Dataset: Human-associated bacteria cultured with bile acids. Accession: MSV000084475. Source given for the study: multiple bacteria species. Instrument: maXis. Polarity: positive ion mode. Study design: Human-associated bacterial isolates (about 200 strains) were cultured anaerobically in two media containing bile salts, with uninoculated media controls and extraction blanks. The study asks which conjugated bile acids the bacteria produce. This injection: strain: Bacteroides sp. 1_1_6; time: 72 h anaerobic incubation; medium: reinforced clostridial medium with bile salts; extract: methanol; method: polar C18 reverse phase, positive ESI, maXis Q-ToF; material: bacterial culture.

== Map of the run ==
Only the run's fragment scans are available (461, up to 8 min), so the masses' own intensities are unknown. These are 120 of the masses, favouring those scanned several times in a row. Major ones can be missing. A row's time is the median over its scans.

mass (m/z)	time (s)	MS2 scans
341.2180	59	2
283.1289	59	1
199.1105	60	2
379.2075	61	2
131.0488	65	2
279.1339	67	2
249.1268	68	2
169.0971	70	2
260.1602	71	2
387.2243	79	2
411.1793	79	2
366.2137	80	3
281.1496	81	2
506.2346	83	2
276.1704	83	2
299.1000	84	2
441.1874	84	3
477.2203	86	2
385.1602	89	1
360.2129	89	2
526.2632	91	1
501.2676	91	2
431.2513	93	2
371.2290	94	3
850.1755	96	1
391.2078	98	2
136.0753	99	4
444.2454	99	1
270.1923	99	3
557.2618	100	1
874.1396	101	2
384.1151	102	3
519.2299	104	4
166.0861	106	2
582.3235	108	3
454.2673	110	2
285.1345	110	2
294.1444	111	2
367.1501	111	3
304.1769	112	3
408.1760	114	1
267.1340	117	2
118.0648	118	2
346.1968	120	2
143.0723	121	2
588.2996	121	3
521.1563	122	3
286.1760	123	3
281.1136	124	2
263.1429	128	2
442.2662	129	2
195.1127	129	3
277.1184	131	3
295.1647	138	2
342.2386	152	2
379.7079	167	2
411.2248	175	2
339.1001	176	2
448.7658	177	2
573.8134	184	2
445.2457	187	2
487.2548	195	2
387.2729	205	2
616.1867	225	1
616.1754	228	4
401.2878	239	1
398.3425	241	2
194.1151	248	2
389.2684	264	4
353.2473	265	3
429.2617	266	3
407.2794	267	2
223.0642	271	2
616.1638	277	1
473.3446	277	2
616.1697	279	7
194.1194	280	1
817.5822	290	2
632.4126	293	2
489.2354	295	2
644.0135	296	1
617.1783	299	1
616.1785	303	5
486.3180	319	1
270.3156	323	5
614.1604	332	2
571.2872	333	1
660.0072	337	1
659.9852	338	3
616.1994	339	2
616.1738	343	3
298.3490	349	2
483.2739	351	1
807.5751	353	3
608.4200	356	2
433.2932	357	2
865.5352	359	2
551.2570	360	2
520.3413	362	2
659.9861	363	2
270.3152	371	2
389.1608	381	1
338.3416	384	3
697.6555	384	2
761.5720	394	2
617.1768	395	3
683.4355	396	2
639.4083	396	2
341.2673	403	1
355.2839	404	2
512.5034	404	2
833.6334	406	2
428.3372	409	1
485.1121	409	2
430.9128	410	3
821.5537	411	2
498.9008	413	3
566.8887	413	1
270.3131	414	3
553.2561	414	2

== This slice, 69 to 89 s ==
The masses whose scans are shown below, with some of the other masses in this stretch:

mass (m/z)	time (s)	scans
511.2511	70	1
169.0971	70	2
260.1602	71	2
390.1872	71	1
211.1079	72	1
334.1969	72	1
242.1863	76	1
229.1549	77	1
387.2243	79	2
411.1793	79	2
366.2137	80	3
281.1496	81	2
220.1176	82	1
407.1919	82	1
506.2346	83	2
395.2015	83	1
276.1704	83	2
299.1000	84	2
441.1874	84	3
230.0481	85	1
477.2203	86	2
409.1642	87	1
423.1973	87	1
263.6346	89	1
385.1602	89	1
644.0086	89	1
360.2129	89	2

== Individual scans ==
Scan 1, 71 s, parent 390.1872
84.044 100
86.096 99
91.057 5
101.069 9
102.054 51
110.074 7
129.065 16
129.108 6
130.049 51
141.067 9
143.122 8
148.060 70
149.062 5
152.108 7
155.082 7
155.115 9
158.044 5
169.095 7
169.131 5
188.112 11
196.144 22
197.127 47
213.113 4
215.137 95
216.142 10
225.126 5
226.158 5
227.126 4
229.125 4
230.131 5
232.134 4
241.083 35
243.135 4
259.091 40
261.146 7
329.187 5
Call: Tentatively Glu-Leu-Glu, CC(C)CC(NC(=O)C(N)CCC(=O)O)C(=O)NC(CCC(=O)O)C(=O)O or a related isomer (C16H27N3O8, [M+H]+). Confidence 0.60. Class: Polypeptides.
Peak assignments:
m/z 259.091 C10H15N2O6+ loss of C6H13NO2
m/z 243.135 C11H19N2O4+ loss of C5H9NO4
m/z 241.083 C10H13N2O5+ loss of C6H15NO3
m/z 232.134 C14H18NO2+
m/z 215.137 C10H19N2O3+ loss of C6H9NO5
m/z 197.127 C10H17N2O2+ loss of C6H11NO6
m/z 196.144 C10H18N3O+ loss of C6H10O7
m/z 158.044 C6H8NO4+
m/z 148.060 C5H10NO4+
m/z 130.049 C5H8NO3+
m/z 129.065 C5H9N2O2+
m/z 86.096 C5H12N+
m/z 84.044 C4H6NO+

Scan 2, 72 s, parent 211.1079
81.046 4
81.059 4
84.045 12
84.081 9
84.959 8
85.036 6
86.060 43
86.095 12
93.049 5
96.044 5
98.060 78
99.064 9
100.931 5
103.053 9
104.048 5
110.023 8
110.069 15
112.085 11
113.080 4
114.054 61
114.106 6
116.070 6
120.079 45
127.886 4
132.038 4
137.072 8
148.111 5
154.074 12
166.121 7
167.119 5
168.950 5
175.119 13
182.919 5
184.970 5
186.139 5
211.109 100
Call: Tentatively Cyclic-Pro-hyp, O=C1C2CC(O)CN2C(=O)C2CCCN12 or a related isomer (C10H14N2O3, [M+H]+). Confidence 0.60. Class: Carboxylic acids and derivatives.
Peak assignments:
m/z 211.109 C10H15N2O3+ (precursor)
m/z 167.119 C9H15N2O+ loss of CO2
m/z 154.074 C7H10N2O2+•
m/z 116.070 C5H10NO2+ loss of C5H5NO
m/z 114.054 C5H8NO2+ loss of C5H7NO
m/z 110.023 C5H4NO2+ loss of C5H11NO
m/z 104.048 C7H6N+ loss of C3H9NO3
m/z 103.053 C8H7+ loss of C2H8N2O3
m/z 98.060 C5H8NO+ loss of C5H7NO2
m/z 96.044 C5H6NO+ loss of C5H9NO2
m/z 86.095 C5H12N+ loss of C5H3NO3
m/z 86.060 C4H8NO+ loss of C6H7NO2
m/z 84.081 C5H10N+ loss of C5H5NO3
m/z 84.045 C4H6NO+ loss of C6H9NO2

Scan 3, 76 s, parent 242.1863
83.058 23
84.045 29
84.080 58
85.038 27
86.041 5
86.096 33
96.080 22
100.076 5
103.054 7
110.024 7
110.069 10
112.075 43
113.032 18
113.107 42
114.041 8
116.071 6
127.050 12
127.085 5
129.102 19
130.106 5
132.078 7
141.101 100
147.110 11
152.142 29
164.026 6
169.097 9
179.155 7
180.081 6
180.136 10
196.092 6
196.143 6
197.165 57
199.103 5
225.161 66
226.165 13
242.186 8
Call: Ion C12H24N3O2+, likely [M+H]+ of C12H23N3O2; structure open. Confidence 0.83. Class: Carboxylic acids and derivatives.
Structure candidates for C12H23N3O2 [M+H]+, most likely first:
3-(4-aminobutyl)-6-(2-methylpropyl)piperazine-2,5-dione, CC(C)CC1NC(=O)C(CCCCN)NC1=O (0.27)
3-(4-aminobutyl)-6-[(2S)-butan-2-yl]piperazine-2,5-dione, CCC(C)C1NC(=O)C(CCCCN)NC1=O (in silico) (0.08)
other (0.65)
Peak assignments:
m/z 242.186 C12H24N3O2+ (precursor)
m/z 197.165 C11H21N2O+ loss of CH3NO
m/z 179.155 C11H19N2+ loss of CH5NO2
m/z 169.097 C8H13N2O2+ loss of C4H11N
m/z 152.142 C10H18N+ loss of C2H6N2O2
m/z 141.101 C7H13N2O+ loss of C5H11NO
m/z 129.102 C6H13N2O+ loss of C6H11NO
m/z 127.050 C5H7N2O2+ loss of C7H17N
m/z 116.071 C5H10NO2+ loss of C7H14N2
m/z 113.107 C6H13N2+ loss of C6H11NO2
m/z 112.075 C6H10NO+ loss of C6H14N2O
m/z 110.024 C5H4NO2+
m/z 103.054 C8H7+
m/z 100.076 C5H10NO+ loss of C7H14N2O
m/z 96.080 C6H10N+ loss of C6H14N2O2
m/z 86.096 C5H12N+ loss of C7H12N2O2
m/z 84.080 C5H10N+ loss of C7H14N2O2
m/z 84.045 C4H6NO+ loss of C8H18N2O

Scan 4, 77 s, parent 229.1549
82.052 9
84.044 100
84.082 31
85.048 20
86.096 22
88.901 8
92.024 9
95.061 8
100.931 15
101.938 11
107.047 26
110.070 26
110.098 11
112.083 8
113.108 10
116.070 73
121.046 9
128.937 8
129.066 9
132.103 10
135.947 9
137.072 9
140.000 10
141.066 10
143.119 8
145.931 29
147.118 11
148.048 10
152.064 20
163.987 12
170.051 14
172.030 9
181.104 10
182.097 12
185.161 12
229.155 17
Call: Ion C11H21N2O3+, likely [M+H]+ of C11H20N2O3; structure open.

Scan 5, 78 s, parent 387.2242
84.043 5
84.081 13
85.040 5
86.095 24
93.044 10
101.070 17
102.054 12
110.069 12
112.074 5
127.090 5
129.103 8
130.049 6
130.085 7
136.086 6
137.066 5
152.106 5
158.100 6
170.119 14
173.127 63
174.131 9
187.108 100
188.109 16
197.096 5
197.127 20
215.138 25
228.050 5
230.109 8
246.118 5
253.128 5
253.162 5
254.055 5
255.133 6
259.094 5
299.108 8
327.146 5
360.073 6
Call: Best ion formula, uncertain: C17H31N4O6+. Confidence 0.67.
Peak assignments:
m/z 255.133 C12H19N2O4+ loss of C5H12N2O2
m/z 253.128 C11H17N4O3+ loss of C6H14O3
m/z 228.050 C9H10NO6+ loss of C8H21N3
m/z 215.138 C10H19N2O3+ loss of C7H12N2O3
m/z 197.127 C10H17N2O2+ loss of C7H14N2O4
m/z 197.096 C14H13O+
m/z 187.108 C8H15N2O3+
m/z 173.127 C8H17N2O2+
m/z 152.106 C9H14NO+
m/z 136.086 C7H10N3+
m/z 130.085 C6H12NO2+
m/z 130.049 C5H8NO3+
m/z 129.103 C6H13N2O+
m/z 102.054 C4H8NO2+
m/z 101.070 C4H9N2O+
m/z 93.044 C5H5N2+
m/z 84.081 C5H10N+

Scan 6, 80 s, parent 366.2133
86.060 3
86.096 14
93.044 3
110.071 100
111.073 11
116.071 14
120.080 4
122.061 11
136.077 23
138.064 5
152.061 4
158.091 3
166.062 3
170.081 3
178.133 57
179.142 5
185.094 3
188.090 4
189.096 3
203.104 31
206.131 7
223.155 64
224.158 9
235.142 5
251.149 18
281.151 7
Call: Tentatively CCC(C)C(NC(=O)C(N)Cc1cnc[nH]1)C(=O)N1CCCC1C(=O)O or a related isomer (C17H27N5O4, [M+H]+). Confidence 0.51. Class: Carboxylic acids and derivatives.
Structure candidates for C17H27N5O4 [M+H]+, most likely first:
CCC(C)C(NC(=O)C(N)Cc1cnc[nH]1)C(=O)N1CCCC1C(=O)O (0.11)
CC(C)CC(NC(=O)C(N)Cc1cnc[nH]1)C(=O)N1CCCC1C(=O)O (0.07)
other (0.82)
Peak assignments:
m/z 281.151 C14H21N2O4+ loss of C3H7N3
m/z 251.149 C12H19N4O2+ loss of C5H9NO2
m/z 223.155 C11H19N4O+ loss of C6H9NO3
m/z 203.104 C11H13N3O+•
m/z 179.142 C12H19O+ loss of C5H9N5O3
m/z 178.133 C10H16N3+ loss of C7H12N2O4
m/z 120.080 C8H10N+
m/z 116.071 C5H10NO2+
m/z 110.071 C5H8N3+
m/z 86.096 C5H12N+

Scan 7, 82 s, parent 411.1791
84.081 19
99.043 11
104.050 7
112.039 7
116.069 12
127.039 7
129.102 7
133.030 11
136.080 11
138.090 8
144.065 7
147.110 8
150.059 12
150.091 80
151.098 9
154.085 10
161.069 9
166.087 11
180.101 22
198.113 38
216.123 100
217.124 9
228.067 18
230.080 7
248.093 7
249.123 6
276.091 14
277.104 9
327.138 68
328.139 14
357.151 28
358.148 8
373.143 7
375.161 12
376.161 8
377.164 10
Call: Ion C16H31N2O8S+, likely [M+H]+ of C16H30N2O8S; structure open. Confidence 0.86.
Structure candidates for C16H30N2O8S [M+H]+, most likely first:
CSCCC(NC(=O)C(NCC(=O)C(O)C(O)C(O)CO)C(C)C)C(=O)O (in silico) (0.09)
CSCCC(NC(=O)C(NCC1(O)OCC(O)C(O)C1O)C(C)C)C(=O)O (in silico) (0.04)
other (0.87)
Peak assignments:
m/z 327.138 C15H23N2O4S+
m/z 277.104 C10H17N2O7+ loss of C6H14OS
m/z 276.091 C11H18NO5S+ loss of C5H13NO3
m/z 249.123 C13H17N2O3+
m/z 248.093 C10H18NO4S+ loss of C6H13NO4
m/z 230.080 C13H12NO3+
m/z 216.123 C10H18NO4+ loss of C6H13NO4S
m/z 198.113 C10H16NO3+
m/z 180.101 C10H14NO2+
m/z 154.085 C8H12NO2+
m/z 150.091 C9H12NO+
m/z 144.065 C6H10NO3+
m/z 129.102 C6H13N2O+
m/z 127.039 C6H7O3+
m/z 112.039 C5H6NO2+
m/z 84.081 C5H10N+

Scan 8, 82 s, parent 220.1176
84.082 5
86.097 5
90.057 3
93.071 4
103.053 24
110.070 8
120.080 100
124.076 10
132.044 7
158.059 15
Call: [M+H]+ of C9H17NO5, probably pantothenic acid, CC(C)(CO)C(O)C(=O)NCCC(=O)O. Confidence 0.84.
Structure candidates for C9H17NO5 [M+H]+, most likely first:
pantothenic acid, CC(C)(CO)C(O)C(=O)NCCC(=O)O (0.84)
other (0.16)
Peak assignments:
m/z 132.044 C8H6NO+
m/z 124.076 C7H10NO+
m/z 120.080 C8H10N+
m/z 103.053 C8H7+
m/z 86.097 C5H12N+ loss of C4H6O5

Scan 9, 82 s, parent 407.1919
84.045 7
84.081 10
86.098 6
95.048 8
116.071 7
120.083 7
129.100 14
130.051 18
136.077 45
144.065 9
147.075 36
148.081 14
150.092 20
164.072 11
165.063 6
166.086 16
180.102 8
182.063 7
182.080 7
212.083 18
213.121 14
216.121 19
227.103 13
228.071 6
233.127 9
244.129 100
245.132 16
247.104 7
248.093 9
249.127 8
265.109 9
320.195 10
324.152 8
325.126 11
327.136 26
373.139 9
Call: Best ion formula, uncertain: C19H27N4O6+. Confidence 0.56.
Structure candidates for C19H26N4O6 [M+H]+, most likely first:
Tyr-Pro-Gln, NC(=O)CCC(NC(=O)C1CCCN1C(=O)C(N)Cc1ccc(O)cc1)C(=O)O (0.32)
other (0.68)
Peak assignments:
m/z 325.126 C14H19N3O6+•
m/z 320.195 C17H26N3O3+ loss of C2HNO3
m/z 244.129 C10H18N3O4+ loss of C9H9NO2
m/z 233.127 C13H17N2O2+ loss of C6H10N2O4
m/z 227.103 C10H15N2O4+ loss of C9H12N2O2
m/z 212.083 C14H12O2+•
m/z 182.080 C9H12NO3+
m/z 180.102 C10H14NO2+
m/z 166.086 C9H12NO2+
m/z 150.092 C9H12NO+
m/z 147.075 C5H11N2O3+
m/z 144.065 C6H10NO3+
m/z 116.071 C5H10NO2+
m/z 84.081 C5H10N+

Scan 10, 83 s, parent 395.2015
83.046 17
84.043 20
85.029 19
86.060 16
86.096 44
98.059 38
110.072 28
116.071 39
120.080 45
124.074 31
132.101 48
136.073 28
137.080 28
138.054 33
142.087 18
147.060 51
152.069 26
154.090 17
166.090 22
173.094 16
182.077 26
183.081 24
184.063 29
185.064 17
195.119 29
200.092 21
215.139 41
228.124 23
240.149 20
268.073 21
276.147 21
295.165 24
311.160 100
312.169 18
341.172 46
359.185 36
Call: Ion C16H31N2O9+, likely [M+H]+ of C16H30N2O9; structure open. This scan alone may not settle the call. Confidence 0.75.
Peak assignments:
m/z 341.172 C16H25N2O6+ loss of 3 H2O
m/z 312.169 C15H24N2O5+•
m/z 311.160 C15H23N2O5+
m/z 295.165 C15H23N2O4+
m/z 276.147 C15H20N2O3+•
m/z 228.124 C14H16N2O+•
m/z 215.139 C10H19N2O3+ loss of C6H12O6
m/z 200.092 C9H14NO4+ loss of C7H17NO5
m/z 184.063 C11H8N2O+•
m/z 183.081 C13H11O+
m/z 142.087 C7H12NO2+
m/z 138.054 C7H8NO2+
m/z 137.080 C5H13O4+
m/z 132.101 C6H14NO2+
m/z 124.074 C7H10NO+
m/z 120.080 C8H10N+
m/z 116.071 C5H10NO2+
m/z 98.059 C5H8NO+
m/z 86.096 C5H12N+
m/z 86.060 C4H8NO+
m/z 85.029 C4H5O2+
m/z 84.043 C4H6NO+

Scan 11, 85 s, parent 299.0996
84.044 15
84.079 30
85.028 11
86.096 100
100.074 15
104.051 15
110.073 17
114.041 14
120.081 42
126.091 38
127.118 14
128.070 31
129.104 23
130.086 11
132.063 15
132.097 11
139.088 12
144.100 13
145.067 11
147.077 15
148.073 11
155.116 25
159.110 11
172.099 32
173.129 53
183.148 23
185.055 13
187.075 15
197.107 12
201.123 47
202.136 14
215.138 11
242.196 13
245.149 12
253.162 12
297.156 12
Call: Neutral losses: H3PO4 to 201.123. Small ions: 130.086 C6H12NO2+, 120.081 C8H10N+, 86.096 C5H12N+, 85.028 C4H5O2+, 84.044 C4H6NO+.

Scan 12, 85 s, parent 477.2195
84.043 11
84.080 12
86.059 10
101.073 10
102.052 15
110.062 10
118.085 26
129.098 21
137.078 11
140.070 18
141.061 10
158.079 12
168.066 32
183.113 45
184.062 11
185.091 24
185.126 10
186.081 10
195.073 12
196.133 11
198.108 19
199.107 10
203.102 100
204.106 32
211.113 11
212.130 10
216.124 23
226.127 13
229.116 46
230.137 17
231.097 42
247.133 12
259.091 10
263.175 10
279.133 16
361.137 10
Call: Probably not a sample metabolite as such: magnesium adduct ion, MgC15H39N3O10S+. Confidence 0.54.

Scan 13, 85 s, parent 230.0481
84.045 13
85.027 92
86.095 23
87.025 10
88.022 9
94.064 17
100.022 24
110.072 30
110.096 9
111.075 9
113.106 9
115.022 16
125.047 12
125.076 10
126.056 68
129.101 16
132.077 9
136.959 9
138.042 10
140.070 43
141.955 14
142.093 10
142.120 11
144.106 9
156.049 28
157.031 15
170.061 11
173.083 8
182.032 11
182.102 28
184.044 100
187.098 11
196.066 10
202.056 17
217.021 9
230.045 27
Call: The ion is C9H12NO4S+. This scan alone may not settle the call.

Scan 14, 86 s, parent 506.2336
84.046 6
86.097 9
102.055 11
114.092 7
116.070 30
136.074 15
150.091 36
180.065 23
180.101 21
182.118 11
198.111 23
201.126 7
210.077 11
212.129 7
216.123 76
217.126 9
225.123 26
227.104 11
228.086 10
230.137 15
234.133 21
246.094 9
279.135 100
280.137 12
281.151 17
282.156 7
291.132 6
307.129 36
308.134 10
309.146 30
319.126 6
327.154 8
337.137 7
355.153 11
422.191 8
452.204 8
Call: Ion C21H36N3O11+, likely [M+H]+ of C21H35N3O11; structure open. Confidence 0.75.
Structure candidates for C21H35N3O11 [M+H]+, most likely first:
CC(C)C(NCC(=O)C(O)C(O)C(O)CO)C(=O)NC(CCC(=O)O)C(=O)N1CCCC1C(=O)O (in silico) (0.13)
other (0.87)
Peak assignments:
m/z 452.204 C21H30N3O8+ loss of 3 H2O
m/z 422.191 C20H28N3O7+
m/z 355.153 C19H21N3O4+•
m/z 327.154 C15H23N2O6+ loss of C6H13NO5
m/z 309.146 C18H19N3O2+•
m/z 281.151 C14H21N2O4+
m/z 279.135 C14H19N2O4+
m/z 234.133 C10H20NO5+
m/z 230.137 C11H20NO4+
m/z 228.086 C10H14NO5+
m/z 227.104 C13H13N3O+•
m/z 225.123 C11H17N2O3+
m/z 216.123 C10H18NO4+
m/z 212.129 C11H18NO3+
m/z 210.077 C13H10N2O+•
m/z 201.126 C14H17O+
m/z 198.111 C10H16NO3+
m/z 180.101 C10H14NO2+
m/z 180.065 C9H10NO3+
m/z 150.091 C9H12NO+
m/z 136.074 C8H10NO+
m/z 116.070 C5H10NO2+
m/z 114.092 C6H12NO+
m/z 102.055 C4H8NO2+
m/z 86.097 C5H12N+

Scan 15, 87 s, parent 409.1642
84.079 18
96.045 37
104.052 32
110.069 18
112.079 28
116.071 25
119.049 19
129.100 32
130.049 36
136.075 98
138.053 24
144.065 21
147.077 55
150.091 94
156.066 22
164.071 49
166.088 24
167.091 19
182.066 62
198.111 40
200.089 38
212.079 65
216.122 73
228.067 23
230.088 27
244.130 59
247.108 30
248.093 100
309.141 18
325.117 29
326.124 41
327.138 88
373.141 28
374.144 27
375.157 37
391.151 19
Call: Neutral losses: H2O to 391.151, 2 H2O to 373.141. Small ions: 156.066 C7H10NO3+, 150.091 C9H12NO+, 144.065 C6H10NO3+, 130.049 C5H8NO3+, 116.071 C5H10NO2+. Tentative formulas, best first: C16H29N2O8S+ 0.34.

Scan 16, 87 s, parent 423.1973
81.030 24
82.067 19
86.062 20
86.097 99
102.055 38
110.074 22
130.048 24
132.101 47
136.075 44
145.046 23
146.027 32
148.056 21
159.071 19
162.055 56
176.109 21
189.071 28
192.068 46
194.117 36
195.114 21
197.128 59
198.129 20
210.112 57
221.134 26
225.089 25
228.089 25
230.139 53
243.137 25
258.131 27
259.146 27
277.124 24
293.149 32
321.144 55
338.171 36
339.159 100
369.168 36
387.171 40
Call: Ion C17H31N2O10+, likely [M+H]+ of C17H30N2O10; structure open. This scan alone may not settle the call. Confidence 0.76.
Peak assignments:
m/z 321.144 C16H21N2O5+
m/z 293.149 C15H21N2O4+
m/z 243.137 C16H19O2+
m/z 230.139 C11H20NO4+ loss of C6H11NO6
m/z 228.089 C13H12N2O2+•
m/z 210.112 C11H16NO3+
m/z 197.128 C10H17N2O2+
m/z 194.117 C11H16NO2+
m/z 192.068 C13H8N2+•
m/z 162.055 C9H8NO2+
m/z 136.075 C8H10NO+
m/z 132.101 C6H14NO2+
m/z 102.055 C4H8NO2+
m/z 86.097 C5H12N+

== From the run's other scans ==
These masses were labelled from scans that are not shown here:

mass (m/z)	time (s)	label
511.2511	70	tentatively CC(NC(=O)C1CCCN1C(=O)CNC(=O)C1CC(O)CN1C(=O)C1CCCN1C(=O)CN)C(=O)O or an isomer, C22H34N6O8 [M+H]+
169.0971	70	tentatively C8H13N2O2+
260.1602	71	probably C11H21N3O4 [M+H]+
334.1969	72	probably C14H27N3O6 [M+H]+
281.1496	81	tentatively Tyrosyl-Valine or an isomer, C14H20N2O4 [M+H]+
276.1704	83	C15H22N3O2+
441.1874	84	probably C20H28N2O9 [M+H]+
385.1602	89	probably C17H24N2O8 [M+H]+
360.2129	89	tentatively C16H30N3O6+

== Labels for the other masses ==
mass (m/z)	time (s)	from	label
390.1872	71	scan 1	tentatively Glu-Leu-Glu or an isomer, C16H27N3O8 [M+H]+
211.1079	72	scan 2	tentatively Cyclic-Pro-hyp or an isomer, C10H14N2O3 [M+H]+
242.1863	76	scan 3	probably C12H23N3O2 [M+H]+
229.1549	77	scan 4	probably C11H20N2O3 [M+H]+
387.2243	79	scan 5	tentatively C17H31N4O6+
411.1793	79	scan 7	probably C16H30N2O8S [M+H]+
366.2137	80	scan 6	tentatively CCC(C)C(NC(=O)C(N)Cc1cnc[nH]1)C(=O)N1CCCC1C(=O)O or an isomer, C17H27N5O4 [M+H]+
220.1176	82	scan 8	likely pantothenic acid, C9H17NO5 [M+H]+
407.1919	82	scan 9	tentatively C19H27N4O6+
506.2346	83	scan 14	probably C21H35N3O11 [M+H]+
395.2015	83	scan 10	probably C16H30N2O9 [M+H]+
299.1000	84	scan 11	unknown
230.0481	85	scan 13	probably C9H12NO4S+
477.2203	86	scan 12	probably a magnesium adduct ion
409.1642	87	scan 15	unknown
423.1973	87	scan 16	probably C17H30N2O10 [M+H]+
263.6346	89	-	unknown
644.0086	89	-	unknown